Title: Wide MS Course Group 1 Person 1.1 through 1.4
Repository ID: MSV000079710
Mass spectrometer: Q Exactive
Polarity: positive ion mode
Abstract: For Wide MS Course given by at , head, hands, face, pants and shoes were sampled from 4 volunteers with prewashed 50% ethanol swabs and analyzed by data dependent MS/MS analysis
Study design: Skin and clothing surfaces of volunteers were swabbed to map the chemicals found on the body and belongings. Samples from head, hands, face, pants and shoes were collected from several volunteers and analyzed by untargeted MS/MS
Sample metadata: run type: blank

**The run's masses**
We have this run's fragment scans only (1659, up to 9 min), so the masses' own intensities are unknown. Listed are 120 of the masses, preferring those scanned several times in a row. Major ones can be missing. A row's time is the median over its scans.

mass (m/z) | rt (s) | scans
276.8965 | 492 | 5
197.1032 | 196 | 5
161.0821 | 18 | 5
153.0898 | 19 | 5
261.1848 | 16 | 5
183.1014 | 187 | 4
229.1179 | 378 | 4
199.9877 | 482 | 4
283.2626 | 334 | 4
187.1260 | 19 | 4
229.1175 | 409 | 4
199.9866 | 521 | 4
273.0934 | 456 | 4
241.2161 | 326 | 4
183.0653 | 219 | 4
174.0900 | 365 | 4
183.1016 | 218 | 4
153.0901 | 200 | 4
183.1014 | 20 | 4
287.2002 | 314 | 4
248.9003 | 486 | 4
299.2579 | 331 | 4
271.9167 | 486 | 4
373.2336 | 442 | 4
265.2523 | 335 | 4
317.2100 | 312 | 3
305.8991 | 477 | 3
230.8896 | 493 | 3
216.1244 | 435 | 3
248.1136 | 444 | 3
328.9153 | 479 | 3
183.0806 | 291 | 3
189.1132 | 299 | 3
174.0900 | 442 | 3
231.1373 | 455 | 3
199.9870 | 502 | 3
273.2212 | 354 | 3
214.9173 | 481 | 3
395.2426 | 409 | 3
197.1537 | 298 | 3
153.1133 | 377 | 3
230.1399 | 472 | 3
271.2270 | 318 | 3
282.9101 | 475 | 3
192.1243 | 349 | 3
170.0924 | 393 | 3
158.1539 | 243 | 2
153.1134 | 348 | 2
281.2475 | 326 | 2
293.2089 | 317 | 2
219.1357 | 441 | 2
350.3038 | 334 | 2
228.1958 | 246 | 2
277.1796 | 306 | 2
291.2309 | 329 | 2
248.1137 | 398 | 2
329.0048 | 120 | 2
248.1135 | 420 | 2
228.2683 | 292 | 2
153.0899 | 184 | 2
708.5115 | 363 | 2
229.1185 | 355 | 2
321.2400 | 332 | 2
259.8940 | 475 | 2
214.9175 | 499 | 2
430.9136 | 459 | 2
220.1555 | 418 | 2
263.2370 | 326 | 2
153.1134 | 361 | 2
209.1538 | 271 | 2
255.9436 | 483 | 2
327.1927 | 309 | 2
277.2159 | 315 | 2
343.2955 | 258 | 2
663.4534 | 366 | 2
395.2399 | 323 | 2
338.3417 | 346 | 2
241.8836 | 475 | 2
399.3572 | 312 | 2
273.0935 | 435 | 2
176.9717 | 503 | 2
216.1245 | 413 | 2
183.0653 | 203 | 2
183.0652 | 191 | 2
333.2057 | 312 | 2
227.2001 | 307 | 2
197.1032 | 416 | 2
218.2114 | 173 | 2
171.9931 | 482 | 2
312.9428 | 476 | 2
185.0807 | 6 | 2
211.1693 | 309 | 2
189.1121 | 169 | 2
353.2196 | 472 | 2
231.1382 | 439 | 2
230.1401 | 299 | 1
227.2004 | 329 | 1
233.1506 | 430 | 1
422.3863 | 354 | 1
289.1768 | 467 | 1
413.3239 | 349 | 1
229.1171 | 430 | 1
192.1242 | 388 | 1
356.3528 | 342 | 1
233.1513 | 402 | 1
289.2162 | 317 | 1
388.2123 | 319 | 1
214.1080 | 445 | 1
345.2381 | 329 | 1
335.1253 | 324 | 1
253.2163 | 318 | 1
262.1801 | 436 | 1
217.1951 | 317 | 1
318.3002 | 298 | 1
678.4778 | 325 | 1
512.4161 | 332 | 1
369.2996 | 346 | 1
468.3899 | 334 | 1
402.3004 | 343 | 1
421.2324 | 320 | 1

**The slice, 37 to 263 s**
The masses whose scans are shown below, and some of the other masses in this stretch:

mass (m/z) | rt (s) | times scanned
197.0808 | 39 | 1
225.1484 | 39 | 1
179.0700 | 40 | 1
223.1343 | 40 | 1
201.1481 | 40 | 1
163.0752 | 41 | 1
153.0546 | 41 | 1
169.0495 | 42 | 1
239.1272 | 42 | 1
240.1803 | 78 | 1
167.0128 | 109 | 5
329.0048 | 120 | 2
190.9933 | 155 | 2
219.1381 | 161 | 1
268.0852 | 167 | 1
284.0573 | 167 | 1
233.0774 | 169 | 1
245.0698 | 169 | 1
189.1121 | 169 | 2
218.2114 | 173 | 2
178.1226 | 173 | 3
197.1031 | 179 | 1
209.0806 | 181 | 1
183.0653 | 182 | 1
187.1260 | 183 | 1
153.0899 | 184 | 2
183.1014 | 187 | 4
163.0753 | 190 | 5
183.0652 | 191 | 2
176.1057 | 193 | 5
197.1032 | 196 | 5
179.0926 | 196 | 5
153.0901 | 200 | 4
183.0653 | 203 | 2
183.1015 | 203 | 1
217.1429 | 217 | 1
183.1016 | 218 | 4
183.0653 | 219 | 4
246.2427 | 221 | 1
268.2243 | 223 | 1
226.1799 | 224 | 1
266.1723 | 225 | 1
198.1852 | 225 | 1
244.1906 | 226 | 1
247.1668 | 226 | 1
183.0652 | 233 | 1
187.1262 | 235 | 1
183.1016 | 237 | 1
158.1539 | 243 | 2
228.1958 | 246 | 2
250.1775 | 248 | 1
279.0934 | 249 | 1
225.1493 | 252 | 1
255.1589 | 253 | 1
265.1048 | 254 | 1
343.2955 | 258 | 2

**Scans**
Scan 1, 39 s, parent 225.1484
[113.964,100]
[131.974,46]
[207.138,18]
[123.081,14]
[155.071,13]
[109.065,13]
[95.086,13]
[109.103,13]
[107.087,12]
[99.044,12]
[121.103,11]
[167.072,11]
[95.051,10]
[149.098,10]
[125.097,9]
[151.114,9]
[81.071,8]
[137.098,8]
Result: Best ion formula, uncertain: C13H21O3+. The call may need more than this one scan. Some main peaks are unassigned, so the spectrum may be mixed.

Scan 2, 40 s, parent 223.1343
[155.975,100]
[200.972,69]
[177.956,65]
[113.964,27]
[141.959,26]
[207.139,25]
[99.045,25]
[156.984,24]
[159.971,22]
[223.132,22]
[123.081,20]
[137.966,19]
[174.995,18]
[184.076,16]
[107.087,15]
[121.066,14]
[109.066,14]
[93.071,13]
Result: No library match. No confident formula. Low-mass fragments fit 123.081 C8H11O+, 99.045 C5H7O2+.

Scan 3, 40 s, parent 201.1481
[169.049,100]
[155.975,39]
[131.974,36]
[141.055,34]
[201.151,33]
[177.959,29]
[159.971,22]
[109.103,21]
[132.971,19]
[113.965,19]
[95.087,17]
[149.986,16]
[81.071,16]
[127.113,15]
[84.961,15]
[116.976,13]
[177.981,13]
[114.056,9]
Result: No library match. No confident formula.

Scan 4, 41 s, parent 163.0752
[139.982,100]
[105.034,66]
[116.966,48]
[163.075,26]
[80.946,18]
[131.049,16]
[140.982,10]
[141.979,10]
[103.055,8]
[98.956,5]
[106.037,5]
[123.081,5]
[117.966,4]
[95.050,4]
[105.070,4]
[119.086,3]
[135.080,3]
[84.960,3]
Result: Composition C10H11O2+; not identified further. Some main peaks are unassigned, so the spectrum may be mixed.

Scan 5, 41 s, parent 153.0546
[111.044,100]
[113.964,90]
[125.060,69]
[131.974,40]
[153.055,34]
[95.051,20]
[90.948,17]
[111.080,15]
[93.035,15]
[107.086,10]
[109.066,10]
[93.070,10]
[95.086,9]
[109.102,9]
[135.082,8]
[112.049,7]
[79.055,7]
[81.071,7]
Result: [M+H]+ of C8H8O3; a weak lead is Vanillin, COc1cc(C=O)ccc1O or something close to it.

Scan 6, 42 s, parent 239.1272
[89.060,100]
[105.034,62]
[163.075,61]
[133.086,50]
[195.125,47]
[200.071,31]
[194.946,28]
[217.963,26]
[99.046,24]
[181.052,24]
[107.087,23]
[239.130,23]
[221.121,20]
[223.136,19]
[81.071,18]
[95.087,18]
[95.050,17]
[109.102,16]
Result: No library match. Formula candidates: C13H19O4+ 0.57. If right, neutral C13H18O4, [M+H]+. Assuming C13H19O4+: fragment formulas: 163.075 C10H11O2+, 133.086 C6H13O3+, 109.102 C8H13+, 105.034 C7H5O+, 95.050 C6H7O+, 89.060 C4H9O2+, 81.071 C6H9+.

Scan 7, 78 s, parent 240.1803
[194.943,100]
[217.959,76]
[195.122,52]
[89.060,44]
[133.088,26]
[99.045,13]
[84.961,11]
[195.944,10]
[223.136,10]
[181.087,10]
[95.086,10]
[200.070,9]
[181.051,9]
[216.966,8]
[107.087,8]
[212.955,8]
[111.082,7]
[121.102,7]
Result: Ion C10H26NO5+, likely [M+NH4]+ of C10H22O5; structure open. Some main peaks are unassigned, so the spectrum may be mixed.

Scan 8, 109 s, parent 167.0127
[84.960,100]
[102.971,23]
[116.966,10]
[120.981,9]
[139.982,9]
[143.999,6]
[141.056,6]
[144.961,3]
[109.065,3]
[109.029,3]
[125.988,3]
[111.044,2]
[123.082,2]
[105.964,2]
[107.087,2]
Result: Likely inorganic or metal-containing ion. Estimated probability 0.80.

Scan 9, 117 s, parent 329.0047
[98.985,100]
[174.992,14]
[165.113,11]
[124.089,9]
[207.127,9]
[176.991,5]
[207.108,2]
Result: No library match. Formula candidates: C6H11N4O8P2+ 0.09.

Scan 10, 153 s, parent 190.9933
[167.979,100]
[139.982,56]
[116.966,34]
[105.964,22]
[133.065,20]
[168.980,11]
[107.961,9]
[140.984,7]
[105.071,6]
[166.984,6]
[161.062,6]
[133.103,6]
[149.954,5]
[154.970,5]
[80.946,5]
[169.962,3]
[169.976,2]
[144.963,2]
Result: Likely inorganic or metal-containing ion. Estimated probability 0.80.

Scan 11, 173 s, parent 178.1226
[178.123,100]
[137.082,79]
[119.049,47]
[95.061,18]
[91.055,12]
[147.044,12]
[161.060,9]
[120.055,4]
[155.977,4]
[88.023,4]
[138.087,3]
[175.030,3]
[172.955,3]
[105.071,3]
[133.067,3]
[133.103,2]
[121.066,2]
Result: Composition C11H16NO+; not identified further. This scan alone may not settle the call.

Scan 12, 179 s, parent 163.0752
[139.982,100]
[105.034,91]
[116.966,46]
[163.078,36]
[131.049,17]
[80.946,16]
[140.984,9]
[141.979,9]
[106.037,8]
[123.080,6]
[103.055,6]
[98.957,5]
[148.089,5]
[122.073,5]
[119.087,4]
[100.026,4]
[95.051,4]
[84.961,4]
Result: Composition C10H11O2+; not identified further. Some main peaks are unassigned, so the spectrum may be mixed.

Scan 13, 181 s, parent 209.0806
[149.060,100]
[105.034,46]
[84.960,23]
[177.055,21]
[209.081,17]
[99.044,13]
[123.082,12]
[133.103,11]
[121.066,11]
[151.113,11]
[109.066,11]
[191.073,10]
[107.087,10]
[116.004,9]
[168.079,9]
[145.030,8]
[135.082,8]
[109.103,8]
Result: Ion C11H13O4+, likely [M+H]+ of C11H12O4; structure open. Estimated probability 0.82.
Chance of each structure for C11H12O4 [M+H]+:
- methyl 2-methoxy-3-oxo-3-phenylpropanoate, COC(=O)C(OC)C(=O)c1ccccc1 7%
- 3,3-dimethoxy-1-phenylpropane-1,2-dione, COC(OC)C(=O)C(=O)c1ccccc1 4%
- none of these 89%
Peak formulas, by exact mass:
- 99.044 C5H7O2+
- 105.034 C7H5O+
- 149.060 C9H9O2+
- 177.055 C10H9O3+
- 209.081 C11H13O4+ precursor

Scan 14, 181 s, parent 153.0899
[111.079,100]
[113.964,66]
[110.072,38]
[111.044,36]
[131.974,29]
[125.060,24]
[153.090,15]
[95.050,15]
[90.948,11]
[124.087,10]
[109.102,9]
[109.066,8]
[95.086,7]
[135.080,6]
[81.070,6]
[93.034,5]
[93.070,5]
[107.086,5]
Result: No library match. No confident formula. Losses from the precursor: C2H4 to 125.060, C2H2O to 111.079, C3H6 to 111.044. Low-mass fragments fit 125.060 C7H9O2+, 124.087 C6H10N3+, 111.044 C6H7O2+, 110.072 C5H8N3+, 109.102 C8H13+, 107.086 C8H11+, 95.086 C7H11+, 95.050 C6H7O+, 93.070 C7H9+, 93.034 C6H5O+, 81.070 C6H9+.

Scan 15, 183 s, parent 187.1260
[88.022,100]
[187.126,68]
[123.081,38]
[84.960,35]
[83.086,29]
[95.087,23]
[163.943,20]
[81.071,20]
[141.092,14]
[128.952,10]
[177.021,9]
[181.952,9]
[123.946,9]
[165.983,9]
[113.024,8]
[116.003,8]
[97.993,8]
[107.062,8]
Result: Best ion formula, uncertain: C9H19N2S+. The call may need more than this one scan. Estimated probability 0.80.
Chance of each structure for C9H18N2S [M+H]+:
- 3-cyclohexyl-1,1-dimethylthiourea, CN(C)C(=S)NC1CCCCC1 41%
- none of these 59%
Peak formulas, by exact mass:
- 83.086 C6H11+
- 88.022 C3H6NS+
- 95.087 C7H11+
- 187.126 C9H19N2S+ precursor

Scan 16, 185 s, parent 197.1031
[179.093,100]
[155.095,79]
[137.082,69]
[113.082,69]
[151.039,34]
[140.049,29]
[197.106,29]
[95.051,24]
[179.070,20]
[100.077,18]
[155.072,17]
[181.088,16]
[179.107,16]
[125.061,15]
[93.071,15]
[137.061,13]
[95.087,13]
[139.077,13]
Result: Ion C8H13N4O2+, likely [M+H]+ of C8H12N4O2; structure open.

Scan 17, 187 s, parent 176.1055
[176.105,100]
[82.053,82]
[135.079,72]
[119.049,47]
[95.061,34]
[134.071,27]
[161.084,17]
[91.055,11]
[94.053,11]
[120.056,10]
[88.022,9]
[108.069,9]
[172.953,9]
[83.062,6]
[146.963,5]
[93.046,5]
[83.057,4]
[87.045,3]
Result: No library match. No confident formula. Low-mass fragments fit 134.071 C7H8N3+, 120.056 C6H6N3+, 91.055 C7H7+.

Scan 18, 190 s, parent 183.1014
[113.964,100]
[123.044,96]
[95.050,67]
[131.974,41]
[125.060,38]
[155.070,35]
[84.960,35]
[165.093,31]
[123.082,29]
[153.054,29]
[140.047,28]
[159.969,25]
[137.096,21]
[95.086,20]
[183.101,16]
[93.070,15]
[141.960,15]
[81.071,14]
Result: Ion C10H15O3+, likely [M+H]+ of C10H14O3; structure open. Estimated probability 0.79.
Peak formulas, by exact mass:
- 81.071 C6H9+
- 93.070 C7H9+
- 95.050 C6H7O+
- 95.086 C7H11+
- 123.044 C7H7O2+
- 125.060 C7H9O2+
- 137.096 C9H13O+
- 140.047 C7H8O3+•
- 153.054 C8H9O3+
- 155.070 C8H11O3+
- 183.101 C10H15O3+ precursor

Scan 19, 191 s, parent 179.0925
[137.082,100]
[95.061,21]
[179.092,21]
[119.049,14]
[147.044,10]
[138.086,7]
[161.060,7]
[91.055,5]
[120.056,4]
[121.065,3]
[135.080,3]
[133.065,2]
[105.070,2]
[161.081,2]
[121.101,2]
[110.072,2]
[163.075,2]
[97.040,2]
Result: Best ion formula, uncertain: C8H11N4O+. Estimated probability 0.80.
Peak formulas, by exact mass:
- 95.061 C5H7N2+
- 137.082 C6H9N4+
- 147.044 C7H5N3O+•
- 179.092 C8H11N4O+ precursor

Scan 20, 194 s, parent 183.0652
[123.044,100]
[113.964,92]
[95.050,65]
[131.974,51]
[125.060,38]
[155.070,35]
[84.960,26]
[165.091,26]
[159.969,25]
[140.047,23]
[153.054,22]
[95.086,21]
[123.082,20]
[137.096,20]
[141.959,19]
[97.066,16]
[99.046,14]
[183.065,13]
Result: [M+H]+ of C9H10O4; a weak lead is Syringaldehyde, COc1cc(C=O)cc(OC)c1O or something close to it.

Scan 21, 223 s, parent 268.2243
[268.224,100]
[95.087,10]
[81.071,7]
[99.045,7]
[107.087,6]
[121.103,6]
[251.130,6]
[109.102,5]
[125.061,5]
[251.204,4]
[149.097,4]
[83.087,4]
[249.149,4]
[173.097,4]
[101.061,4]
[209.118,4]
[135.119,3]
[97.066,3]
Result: Composition C14H31NNaO2+; not identified further. This ion alone may not settle the call.

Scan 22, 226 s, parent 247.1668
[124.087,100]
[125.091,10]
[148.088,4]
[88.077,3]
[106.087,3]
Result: Composition C12H19N6+; not identified further. Estimated probability 0.97.
Peak formulas, by exact mass:
- 124.087 C6H10N3+

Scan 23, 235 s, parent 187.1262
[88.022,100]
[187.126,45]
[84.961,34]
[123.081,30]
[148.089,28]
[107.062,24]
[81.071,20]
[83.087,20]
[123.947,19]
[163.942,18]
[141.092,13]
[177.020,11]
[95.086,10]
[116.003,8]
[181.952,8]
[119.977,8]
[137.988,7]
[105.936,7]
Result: Best ion formula, uncertain: C9H19N2S+.

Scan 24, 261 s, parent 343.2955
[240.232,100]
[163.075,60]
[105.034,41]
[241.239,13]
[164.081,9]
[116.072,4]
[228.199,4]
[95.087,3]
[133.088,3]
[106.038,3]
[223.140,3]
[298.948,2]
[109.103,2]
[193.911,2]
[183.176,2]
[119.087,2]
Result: Composition C19H39N2O3+; not identified further. Estimated probability 1.00. Class: Carboxylic acids and derivatives.
Peak formulas, by exact mass:
- 105.034 C7H5O+
- 163.075 C10H11O2+
- 240.232 C15H30NO+

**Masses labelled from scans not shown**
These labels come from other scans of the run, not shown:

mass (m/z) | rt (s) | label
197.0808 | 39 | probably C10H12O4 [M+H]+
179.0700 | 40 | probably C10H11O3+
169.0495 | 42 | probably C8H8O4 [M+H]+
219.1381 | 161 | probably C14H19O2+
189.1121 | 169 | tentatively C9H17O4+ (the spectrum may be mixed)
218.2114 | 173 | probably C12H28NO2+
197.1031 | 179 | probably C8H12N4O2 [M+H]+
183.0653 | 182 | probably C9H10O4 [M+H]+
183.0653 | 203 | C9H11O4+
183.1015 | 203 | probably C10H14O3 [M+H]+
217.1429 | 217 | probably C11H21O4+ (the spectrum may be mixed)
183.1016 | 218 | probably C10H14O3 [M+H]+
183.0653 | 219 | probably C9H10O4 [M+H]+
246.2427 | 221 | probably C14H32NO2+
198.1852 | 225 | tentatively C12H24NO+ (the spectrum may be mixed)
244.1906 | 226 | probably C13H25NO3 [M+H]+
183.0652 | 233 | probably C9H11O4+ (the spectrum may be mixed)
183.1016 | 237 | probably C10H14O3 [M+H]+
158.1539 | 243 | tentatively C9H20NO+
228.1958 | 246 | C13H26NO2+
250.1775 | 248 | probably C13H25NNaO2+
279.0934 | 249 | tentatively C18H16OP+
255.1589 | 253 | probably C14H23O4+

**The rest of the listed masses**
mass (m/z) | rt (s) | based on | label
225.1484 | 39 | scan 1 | tentatively C13H21O3+ (the spectrum may be mixed)
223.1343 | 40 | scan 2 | unknown
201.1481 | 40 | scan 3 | unknown
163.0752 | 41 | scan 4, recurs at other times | probably C10H11O2+ (the spectrum may be mixed) (perhaps background, or a peak's tail)
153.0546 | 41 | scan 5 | tentatively Vanillin or an isomer, C8H8O3 [M+H]+
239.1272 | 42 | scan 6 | unknown
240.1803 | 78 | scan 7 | probably C10H22O5 [M+NH4]+ (the spectrum may be mixed)
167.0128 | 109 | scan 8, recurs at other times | probably an inorganic or metal-containing ion (perhaps background, or a peak's tail)
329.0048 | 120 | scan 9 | unknown
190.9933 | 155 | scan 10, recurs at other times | probably an inorganic or metal-containing ion (perhaps background, or a peak's tail)
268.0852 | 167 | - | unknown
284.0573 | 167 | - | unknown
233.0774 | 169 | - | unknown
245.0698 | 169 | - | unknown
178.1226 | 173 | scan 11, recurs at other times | probably C11H16NO+ (perhaps background, or a peak's tail)
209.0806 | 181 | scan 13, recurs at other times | probably C11H12O4 [M+H]+ (perhaps background, or a peak's tail)
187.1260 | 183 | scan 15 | tentatively C9H19N2S+
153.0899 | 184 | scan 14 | unknown
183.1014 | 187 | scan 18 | probably C10H14O3 [M+H]+
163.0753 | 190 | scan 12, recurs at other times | probably C10H11O2+ (the spectrum may be mixed) (perhaps background, or a peak's tail)
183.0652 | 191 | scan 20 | tentatively Syringaldehyde or an isomer, C9H10O4 [M+H]+
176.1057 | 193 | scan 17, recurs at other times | unknown (perhaps background, or a peak's tail)
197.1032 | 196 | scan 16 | probably C8H12N4O2 [M+H]+
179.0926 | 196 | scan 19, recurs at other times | tentatively C8H11N4O+ (perhaps background, or a peak's tail)
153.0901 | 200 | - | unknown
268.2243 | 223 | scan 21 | probably C14H31NNaO2+
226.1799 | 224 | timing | probably [M+H-H2O]+ of the molecule that gives 244.1906 (C13H25NO3)
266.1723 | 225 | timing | probably [M+Na]+ of the molecule that gives 244.1906 (C13H25NO3)
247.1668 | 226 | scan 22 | C12H19N6+
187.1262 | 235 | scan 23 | tentatively C9H19N2S+
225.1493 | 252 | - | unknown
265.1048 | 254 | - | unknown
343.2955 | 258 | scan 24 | C19H39N2O3+

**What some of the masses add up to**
- At 226 s, 3 masses probably come from one molecule, C13H25NO3: 244.1906 [M+H]+, 266.1723 [M+Na]+ and 226.1799 [M+H-H2O]+.